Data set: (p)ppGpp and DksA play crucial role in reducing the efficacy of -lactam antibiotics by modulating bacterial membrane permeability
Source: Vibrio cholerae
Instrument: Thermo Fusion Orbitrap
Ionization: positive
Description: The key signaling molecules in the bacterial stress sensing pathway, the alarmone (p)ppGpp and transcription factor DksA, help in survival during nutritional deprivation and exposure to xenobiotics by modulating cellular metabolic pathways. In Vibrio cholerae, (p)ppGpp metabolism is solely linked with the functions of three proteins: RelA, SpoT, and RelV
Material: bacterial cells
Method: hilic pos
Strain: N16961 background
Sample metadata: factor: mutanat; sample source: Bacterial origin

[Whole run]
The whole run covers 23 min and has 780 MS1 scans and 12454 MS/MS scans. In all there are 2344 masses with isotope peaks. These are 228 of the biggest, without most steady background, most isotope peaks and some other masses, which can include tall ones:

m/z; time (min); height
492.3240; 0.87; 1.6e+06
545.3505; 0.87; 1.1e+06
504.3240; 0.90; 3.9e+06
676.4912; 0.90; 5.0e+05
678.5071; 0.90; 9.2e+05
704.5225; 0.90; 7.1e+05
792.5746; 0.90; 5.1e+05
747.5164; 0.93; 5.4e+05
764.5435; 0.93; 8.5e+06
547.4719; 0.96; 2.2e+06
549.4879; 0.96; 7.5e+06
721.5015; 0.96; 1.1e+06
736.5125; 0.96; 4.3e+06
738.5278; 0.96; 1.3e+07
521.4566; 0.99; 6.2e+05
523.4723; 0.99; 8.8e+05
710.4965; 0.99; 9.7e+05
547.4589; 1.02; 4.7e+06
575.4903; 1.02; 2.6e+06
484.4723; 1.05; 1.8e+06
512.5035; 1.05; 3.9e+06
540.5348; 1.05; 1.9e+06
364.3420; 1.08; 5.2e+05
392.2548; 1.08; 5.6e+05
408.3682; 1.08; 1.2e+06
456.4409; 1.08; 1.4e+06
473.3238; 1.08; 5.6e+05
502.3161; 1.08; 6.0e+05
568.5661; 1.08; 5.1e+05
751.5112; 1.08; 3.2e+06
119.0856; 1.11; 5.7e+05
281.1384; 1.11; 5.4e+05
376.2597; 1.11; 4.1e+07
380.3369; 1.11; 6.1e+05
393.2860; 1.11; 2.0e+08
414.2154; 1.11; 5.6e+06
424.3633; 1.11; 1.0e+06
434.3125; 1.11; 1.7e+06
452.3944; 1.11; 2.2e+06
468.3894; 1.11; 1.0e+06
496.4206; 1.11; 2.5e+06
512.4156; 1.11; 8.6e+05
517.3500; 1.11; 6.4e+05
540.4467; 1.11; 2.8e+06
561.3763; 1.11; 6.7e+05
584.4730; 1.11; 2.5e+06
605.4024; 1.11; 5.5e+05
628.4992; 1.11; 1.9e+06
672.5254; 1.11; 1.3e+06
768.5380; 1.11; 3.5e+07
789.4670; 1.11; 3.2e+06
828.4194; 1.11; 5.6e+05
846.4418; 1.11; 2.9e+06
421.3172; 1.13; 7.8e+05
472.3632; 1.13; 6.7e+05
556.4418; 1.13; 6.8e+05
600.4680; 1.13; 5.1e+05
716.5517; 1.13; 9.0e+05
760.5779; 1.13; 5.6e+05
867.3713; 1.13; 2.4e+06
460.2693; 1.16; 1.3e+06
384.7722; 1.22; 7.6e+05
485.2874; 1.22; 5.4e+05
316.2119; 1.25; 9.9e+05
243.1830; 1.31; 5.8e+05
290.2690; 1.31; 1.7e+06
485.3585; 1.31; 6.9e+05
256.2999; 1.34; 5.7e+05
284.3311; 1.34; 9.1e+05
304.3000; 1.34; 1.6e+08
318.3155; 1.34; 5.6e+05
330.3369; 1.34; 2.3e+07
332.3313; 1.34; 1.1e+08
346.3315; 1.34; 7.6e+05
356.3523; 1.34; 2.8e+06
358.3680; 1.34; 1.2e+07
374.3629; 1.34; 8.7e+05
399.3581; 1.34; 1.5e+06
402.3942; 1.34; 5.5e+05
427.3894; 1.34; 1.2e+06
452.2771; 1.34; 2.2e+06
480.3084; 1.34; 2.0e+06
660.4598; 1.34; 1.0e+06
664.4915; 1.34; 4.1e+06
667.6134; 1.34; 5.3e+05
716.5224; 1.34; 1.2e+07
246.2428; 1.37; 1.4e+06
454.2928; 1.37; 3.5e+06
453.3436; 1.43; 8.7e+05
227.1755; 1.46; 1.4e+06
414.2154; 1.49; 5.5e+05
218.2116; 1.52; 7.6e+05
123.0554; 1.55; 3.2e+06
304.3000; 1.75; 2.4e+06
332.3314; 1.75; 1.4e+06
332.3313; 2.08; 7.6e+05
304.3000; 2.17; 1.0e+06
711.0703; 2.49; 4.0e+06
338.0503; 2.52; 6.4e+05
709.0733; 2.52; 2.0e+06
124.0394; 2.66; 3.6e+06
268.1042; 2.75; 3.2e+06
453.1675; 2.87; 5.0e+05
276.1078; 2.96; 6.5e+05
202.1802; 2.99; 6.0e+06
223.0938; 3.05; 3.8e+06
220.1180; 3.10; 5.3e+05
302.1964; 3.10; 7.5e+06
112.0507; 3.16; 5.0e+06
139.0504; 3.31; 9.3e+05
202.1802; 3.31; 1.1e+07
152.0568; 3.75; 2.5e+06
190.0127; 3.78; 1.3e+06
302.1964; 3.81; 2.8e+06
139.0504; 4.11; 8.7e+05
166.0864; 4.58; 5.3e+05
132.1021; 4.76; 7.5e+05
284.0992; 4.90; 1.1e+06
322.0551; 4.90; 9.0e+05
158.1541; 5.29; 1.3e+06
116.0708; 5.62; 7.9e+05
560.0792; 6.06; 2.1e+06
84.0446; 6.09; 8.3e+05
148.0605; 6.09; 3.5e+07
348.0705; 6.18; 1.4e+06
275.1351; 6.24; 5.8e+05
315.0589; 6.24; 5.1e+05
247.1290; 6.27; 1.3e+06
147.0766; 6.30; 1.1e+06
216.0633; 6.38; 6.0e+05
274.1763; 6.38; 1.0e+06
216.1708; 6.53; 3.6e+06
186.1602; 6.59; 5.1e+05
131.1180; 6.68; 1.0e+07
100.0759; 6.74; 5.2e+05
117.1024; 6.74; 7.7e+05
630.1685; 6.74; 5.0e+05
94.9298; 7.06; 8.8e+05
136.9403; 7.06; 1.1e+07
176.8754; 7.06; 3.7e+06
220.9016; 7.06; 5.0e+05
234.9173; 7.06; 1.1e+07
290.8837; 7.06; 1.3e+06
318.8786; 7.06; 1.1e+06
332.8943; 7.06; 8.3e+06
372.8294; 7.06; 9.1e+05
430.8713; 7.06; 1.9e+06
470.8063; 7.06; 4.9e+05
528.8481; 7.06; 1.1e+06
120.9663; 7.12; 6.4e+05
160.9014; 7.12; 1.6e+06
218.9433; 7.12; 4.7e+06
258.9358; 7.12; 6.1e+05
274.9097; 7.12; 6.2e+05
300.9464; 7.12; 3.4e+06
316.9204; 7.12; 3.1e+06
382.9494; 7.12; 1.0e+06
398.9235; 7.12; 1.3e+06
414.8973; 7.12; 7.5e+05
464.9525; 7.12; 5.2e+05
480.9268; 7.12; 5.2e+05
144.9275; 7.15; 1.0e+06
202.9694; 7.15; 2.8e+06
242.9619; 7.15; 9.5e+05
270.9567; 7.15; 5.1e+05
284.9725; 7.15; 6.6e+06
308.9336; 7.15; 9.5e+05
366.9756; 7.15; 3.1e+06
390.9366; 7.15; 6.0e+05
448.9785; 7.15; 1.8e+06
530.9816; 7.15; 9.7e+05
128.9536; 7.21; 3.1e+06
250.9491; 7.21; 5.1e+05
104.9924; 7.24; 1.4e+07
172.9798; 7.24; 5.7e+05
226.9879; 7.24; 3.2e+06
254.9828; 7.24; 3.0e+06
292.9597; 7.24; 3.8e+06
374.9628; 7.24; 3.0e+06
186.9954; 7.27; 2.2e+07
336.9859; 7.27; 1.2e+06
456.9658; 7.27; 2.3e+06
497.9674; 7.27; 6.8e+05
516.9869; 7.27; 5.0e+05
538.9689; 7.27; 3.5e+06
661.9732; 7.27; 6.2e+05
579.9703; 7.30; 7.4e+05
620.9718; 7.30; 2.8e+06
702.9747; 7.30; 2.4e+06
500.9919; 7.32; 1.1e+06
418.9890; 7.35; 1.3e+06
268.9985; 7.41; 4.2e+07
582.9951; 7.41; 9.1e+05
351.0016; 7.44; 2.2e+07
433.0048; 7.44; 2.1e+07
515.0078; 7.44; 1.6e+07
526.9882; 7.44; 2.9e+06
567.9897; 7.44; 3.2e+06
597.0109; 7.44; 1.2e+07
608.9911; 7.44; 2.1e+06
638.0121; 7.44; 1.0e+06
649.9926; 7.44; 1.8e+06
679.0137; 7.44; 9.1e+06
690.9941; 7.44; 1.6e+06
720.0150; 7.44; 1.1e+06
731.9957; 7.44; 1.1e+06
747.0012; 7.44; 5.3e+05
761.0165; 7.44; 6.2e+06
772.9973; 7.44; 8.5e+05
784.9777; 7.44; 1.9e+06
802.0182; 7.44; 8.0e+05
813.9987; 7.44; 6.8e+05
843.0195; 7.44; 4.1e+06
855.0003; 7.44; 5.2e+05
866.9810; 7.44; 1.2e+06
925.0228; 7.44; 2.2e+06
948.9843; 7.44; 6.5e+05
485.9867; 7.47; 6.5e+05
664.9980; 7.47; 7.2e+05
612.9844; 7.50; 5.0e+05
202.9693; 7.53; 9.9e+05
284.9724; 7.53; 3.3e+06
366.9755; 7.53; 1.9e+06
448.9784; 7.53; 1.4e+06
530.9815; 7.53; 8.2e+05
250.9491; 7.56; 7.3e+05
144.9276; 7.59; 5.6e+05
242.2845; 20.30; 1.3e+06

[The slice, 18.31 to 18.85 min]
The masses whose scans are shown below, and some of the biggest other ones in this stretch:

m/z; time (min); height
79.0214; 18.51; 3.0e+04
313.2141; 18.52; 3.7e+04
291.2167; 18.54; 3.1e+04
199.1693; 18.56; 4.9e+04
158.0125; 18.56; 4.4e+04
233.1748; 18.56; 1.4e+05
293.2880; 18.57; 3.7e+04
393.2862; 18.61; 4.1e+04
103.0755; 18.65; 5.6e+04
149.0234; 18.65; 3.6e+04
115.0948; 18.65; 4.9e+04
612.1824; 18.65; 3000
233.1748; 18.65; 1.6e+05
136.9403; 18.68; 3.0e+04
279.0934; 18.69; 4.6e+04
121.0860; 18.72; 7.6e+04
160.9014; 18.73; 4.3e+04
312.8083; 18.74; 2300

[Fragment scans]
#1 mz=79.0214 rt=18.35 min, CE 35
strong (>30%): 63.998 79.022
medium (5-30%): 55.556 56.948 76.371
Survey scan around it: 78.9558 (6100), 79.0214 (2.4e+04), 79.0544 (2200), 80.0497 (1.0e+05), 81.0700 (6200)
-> Composition C2H7OS+; not identified further. (p = 0.99).
Possible structures for C2H6OS [M+H]+ (probability):
- Dimethyl sulfoxide, C[S+](C)[O-]: 0.15
- 2-Mercaptoethanol, OCCS: 0.08
- something else: 0.77

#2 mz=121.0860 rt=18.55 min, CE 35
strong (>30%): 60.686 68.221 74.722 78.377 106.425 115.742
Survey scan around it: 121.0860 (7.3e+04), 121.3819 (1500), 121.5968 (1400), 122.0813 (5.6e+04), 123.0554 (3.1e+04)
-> Best ion formula, uncertain: C5H13O3+. This scan alone may not settle the call. Some main peaks are unassigned, so the spectrum may be mixed.

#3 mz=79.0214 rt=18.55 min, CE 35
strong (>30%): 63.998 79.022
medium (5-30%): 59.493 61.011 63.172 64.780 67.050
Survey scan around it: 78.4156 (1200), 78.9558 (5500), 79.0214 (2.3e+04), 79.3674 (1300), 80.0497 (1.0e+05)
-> Best ion formula, uncertain: C2H7OS+. (p = 0.78).
Peak formulas, by exact mass:
- 79.022 C2H7OS+ (precursor)
- 61.011 C2H5S+ loss of H2O
Possible structures for C2H6OS [M+H]+ (probability):
- Dimethyl sulfoxide, C[S+](C)[O-]: 0.07
- 2-Mercaptoethanol, OCCS: 0.04
- something else: 0.89

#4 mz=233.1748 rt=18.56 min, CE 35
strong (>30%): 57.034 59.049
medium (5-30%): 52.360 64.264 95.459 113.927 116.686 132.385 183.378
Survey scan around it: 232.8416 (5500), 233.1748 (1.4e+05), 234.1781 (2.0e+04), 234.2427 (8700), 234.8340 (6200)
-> Best ion formula, uncertain: C12H25O4+. (p = 0.89).
Peak formulas, by exact mass:
- 59.049 C3H7O+
- 57.034 C3H5O+
Possible structures (probability):
- CC=COC(C)COCC(C)OCC(C)O as [M+H]+ (in silico): 0.04
- Tetrapropylene glycol, CC(O)COC(C)COC(C)COC(C)CO as [M+H-H2O]+: 0.04
- 3-[3-(3-prop-2-enoxypropoxy)propoxy]propan-1-ol, C=CCOCCCOCCCOCCCO as [M+H]+: 0.04
- something else: 0.88

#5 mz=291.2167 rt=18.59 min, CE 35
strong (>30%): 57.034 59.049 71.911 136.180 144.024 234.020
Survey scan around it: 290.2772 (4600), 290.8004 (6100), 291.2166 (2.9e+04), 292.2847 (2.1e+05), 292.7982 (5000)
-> Best ion formula, uncertain: C15H31O5+. Some main peaks are unassigned, so the spectrum may be mixed.

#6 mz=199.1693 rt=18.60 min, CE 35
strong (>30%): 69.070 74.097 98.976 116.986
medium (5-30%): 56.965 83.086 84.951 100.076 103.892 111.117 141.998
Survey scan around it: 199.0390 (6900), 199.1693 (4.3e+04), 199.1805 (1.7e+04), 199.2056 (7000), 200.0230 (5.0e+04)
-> Best ion formula, uncertain: C12H23O2+. Some main peaks are unassigned, so the spectrum may be mixed.

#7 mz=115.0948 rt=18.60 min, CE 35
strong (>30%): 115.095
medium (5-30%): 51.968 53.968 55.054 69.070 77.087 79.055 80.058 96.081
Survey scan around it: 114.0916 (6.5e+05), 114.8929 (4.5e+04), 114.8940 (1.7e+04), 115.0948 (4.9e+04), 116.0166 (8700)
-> [M+H]+ of C6H11NO; best candidate, uncertain: Caprolactam, OC1=NCCCCC1. What was isolated is the M+1 isotope of that ion. (p = 0.68) The spectrum may be mixed.

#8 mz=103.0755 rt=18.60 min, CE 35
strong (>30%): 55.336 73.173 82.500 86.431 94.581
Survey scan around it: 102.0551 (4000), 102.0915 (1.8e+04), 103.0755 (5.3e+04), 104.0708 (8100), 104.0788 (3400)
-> Composition C5H11O2+; not identified further. This scan alone may not settle the call. Some main peaks are unassigned, so the spectrum may be mixed.

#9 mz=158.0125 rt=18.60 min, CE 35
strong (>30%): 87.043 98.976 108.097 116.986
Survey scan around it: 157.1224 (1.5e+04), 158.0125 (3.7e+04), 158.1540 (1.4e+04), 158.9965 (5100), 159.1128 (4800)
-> Probably not a sample metabolite as such: calcium adduct ion, CaC4H8NO3+. This scan alone may not settle the call. (p = 0.85)

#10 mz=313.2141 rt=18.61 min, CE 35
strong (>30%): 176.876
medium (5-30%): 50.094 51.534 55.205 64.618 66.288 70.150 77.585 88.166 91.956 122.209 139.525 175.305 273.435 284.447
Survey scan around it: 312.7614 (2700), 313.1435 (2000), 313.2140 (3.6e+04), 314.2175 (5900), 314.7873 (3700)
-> Composition C16H34KO3+; not identified further. This ion alone may not settle the call. Some main peaks are unassigned, so the spectrum may be mixed.

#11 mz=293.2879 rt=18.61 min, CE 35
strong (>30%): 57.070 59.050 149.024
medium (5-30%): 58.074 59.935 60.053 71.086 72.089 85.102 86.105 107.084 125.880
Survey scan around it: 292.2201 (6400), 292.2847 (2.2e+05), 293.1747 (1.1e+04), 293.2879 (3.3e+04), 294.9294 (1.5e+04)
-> Ion C16H38NO3+, likely [M+NH4]+ of C16H34O3; structure open. What was isolated is the M+1 isotope of that ion. (p = 0.89)

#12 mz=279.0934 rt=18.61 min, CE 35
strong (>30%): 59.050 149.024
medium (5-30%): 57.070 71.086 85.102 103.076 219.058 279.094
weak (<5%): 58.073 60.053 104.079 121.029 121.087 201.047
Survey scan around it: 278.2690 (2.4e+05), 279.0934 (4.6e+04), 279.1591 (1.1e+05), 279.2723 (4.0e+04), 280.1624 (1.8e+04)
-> Best ion formula, uncertain: C18H16OP+. Some main peaks are unassigned, so the spectrum may be mixed. The spectrum may be mixed.

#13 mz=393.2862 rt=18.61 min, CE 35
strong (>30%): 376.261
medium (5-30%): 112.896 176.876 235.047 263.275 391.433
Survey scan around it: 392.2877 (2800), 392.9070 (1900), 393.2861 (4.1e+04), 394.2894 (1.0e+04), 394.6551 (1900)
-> [M+NH4]+ of C21H33N3O3; best candidate, uncertain: CC(C)(C)C(=O)Nc1cc(NC(=O)C(C)(C)C)cc(NC(=O)C(C)(C)C)c1. (p = 0.56). Class: Benzene and substituted derivatives. This scan alone may not settle the call.
Peak formulas, by exact mass:
- 376.261 C21H34N3O3+ loss of NH3
- 263.275 C19H35+
Possible structures for C21H33N3O3 [M+NH4]+ (probability):
- CC(C)(C)C(=O)Nc1cc(NC(=O)C(C)(C)C)cc(NC(=O)C(C)(C)C)c1: 0.56
- something else: 0.44

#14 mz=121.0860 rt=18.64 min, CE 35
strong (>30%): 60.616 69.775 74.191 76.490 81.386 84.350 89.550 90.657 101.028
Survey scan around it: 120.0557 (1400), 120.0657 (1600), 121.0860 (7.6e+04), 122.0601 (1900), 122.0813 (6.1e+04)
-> Best ion formula, uncertain: C5H13O3+. This scan alone may not settle the call. Some main peaks are unassigned, so the spectrum may be mixed.

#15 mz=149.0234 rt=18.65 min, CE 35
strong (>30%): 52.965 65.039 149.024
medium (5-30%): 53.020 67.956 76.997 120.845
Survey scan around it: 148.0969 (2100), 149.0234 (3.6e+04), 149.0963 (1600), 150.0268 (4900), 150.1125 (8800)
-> Best ion formula, uncertain: C8H5O3+.

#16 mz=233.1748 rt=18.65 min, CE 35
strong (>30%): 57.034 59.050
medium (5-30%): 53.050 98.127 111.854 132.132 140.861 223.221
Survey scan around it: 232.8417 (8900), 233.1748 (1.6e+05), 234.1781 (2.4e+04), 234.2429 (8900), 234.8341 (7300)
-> Best ion formula, uncertain: C12H25O4+. (p = 0.78).
Peak formulas, by exact mass:
- 59.050 C3H7O+
- 57.034 C3H5O+
Possible structures (probability):
- Tetrapropylene glycol, CC(O)COC(C)COC(C)COC(C)CO as [M+H-H2O]+: 0.11
- 3-[3-(3-prop-2-enoxypropoxy)propoxy]propan-1-ol, C=CCOCCCOCCCOCCCO as [M+H]+: 0.04
- something else: 0.85

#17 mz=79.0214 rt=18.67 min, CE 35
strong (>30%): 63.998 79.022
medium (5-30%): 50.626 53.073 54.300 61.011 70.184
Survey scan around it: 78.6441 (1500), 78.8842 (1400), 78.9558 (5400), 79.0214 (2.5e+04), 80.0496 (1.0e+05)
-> Best ion formula, uncertain: C2H7OS+. (p = 0.78).
Peak formulas, by exact mass:
- 79.022 C2H7OS+ (precursor)
- 61.011 C2H5S+ loss of H2O
Possible structures for C2H6OS [M+H]+ (probability):
- Dimethyl sulfoxide, C[S+](C)[O-]: 0.07
- 2-Mercaptoethanol, OCCS: 0.04
- something else: 0.89

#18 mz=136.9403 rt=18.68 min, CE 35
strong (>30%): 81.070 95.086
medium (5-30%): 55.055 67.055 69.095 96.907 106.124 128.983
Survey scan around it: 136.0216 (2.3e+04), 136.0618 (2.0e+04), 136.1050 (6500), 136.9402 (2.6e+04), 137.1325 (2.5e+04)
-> No confident match or formula. The spectrum may be mixed.

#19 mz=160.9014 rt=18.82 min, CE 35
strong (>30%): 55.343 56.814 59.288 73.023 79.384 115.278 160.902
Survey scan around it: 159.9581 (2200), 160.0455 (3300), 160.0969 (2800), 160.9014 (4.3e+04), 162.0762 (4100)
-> Likely inorganic or metal-containing ion. This scan alone may not settle the call. (p = 0.78)

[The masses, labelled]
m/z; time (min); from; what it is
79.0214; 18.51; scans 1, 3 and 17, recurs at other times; C2H7OS+ (perhaps background, or a peak's tail)
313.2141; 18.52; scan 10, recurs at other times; probably C16H34KO3+ (the spectrum may be mixed) (perhaps background, or a peak's tail)
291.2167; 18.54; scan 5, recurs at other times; tentatively C15H31O5+ (the spectrum may be mixed) (perhaps background, or a peak's tail)
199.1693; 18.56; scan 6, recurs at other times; tentatively C12H23O2+ (the spectrum may be mixed) (perhaps background, or a peak's tail)
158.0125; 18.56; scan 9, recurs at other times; probably a calcium adduct ion (perhaps background, or a peak's tail)
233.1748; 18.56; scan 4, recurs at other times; tentatively C12H25O4+ (perhaps background, or a peak's tail)
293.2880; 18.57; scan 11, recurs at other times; perhaps an isotope peak of C16H38NO3+ (perhaps background, or a peak's tail)
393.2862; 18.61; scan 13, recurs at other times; tentatively CC(C)(C)C(=O)Nc1cc(NC(=O)C(C)(C)C)cc(NC(=O)C(C)(C)C)c1, C21H33N3O3 [M+NH4]+, usually a lab contaminant (perhaps background, or a peak's tail)
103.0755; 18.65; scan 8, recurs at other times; probably C5H11O2+ (the spectrum may be mixed) (perhaps background, or a peak's tail)
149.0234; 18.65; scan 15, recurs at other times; tentatively C8H5O3+ (perhaps background, or a peak's tail)
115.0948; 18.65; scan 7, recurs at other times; perhaps an isotope peak of C6H12NO+ (perhaps background, or a peak's tail)
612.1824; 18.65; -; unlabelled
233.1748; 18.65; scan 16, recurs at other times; tentatively C12H25O4+ (perhaps background, or a peak's tail)
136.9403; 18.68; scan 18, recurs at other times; unlabelled (perhaps background, or a peak's tail)
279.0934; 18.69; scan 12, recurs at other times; tentatively C18H16OP+ (the spectrum may be mixed) (perhaps background, or a peak's tail)
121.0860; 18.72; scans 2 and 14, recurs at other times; tentatively C5H13O3+ (the spectrum may be mixed) (perhaps background, or a peak's tail)
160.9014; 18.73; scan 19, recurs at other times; probably an inorganic or metal-containing ion (perhaps background, or a peak's tail)
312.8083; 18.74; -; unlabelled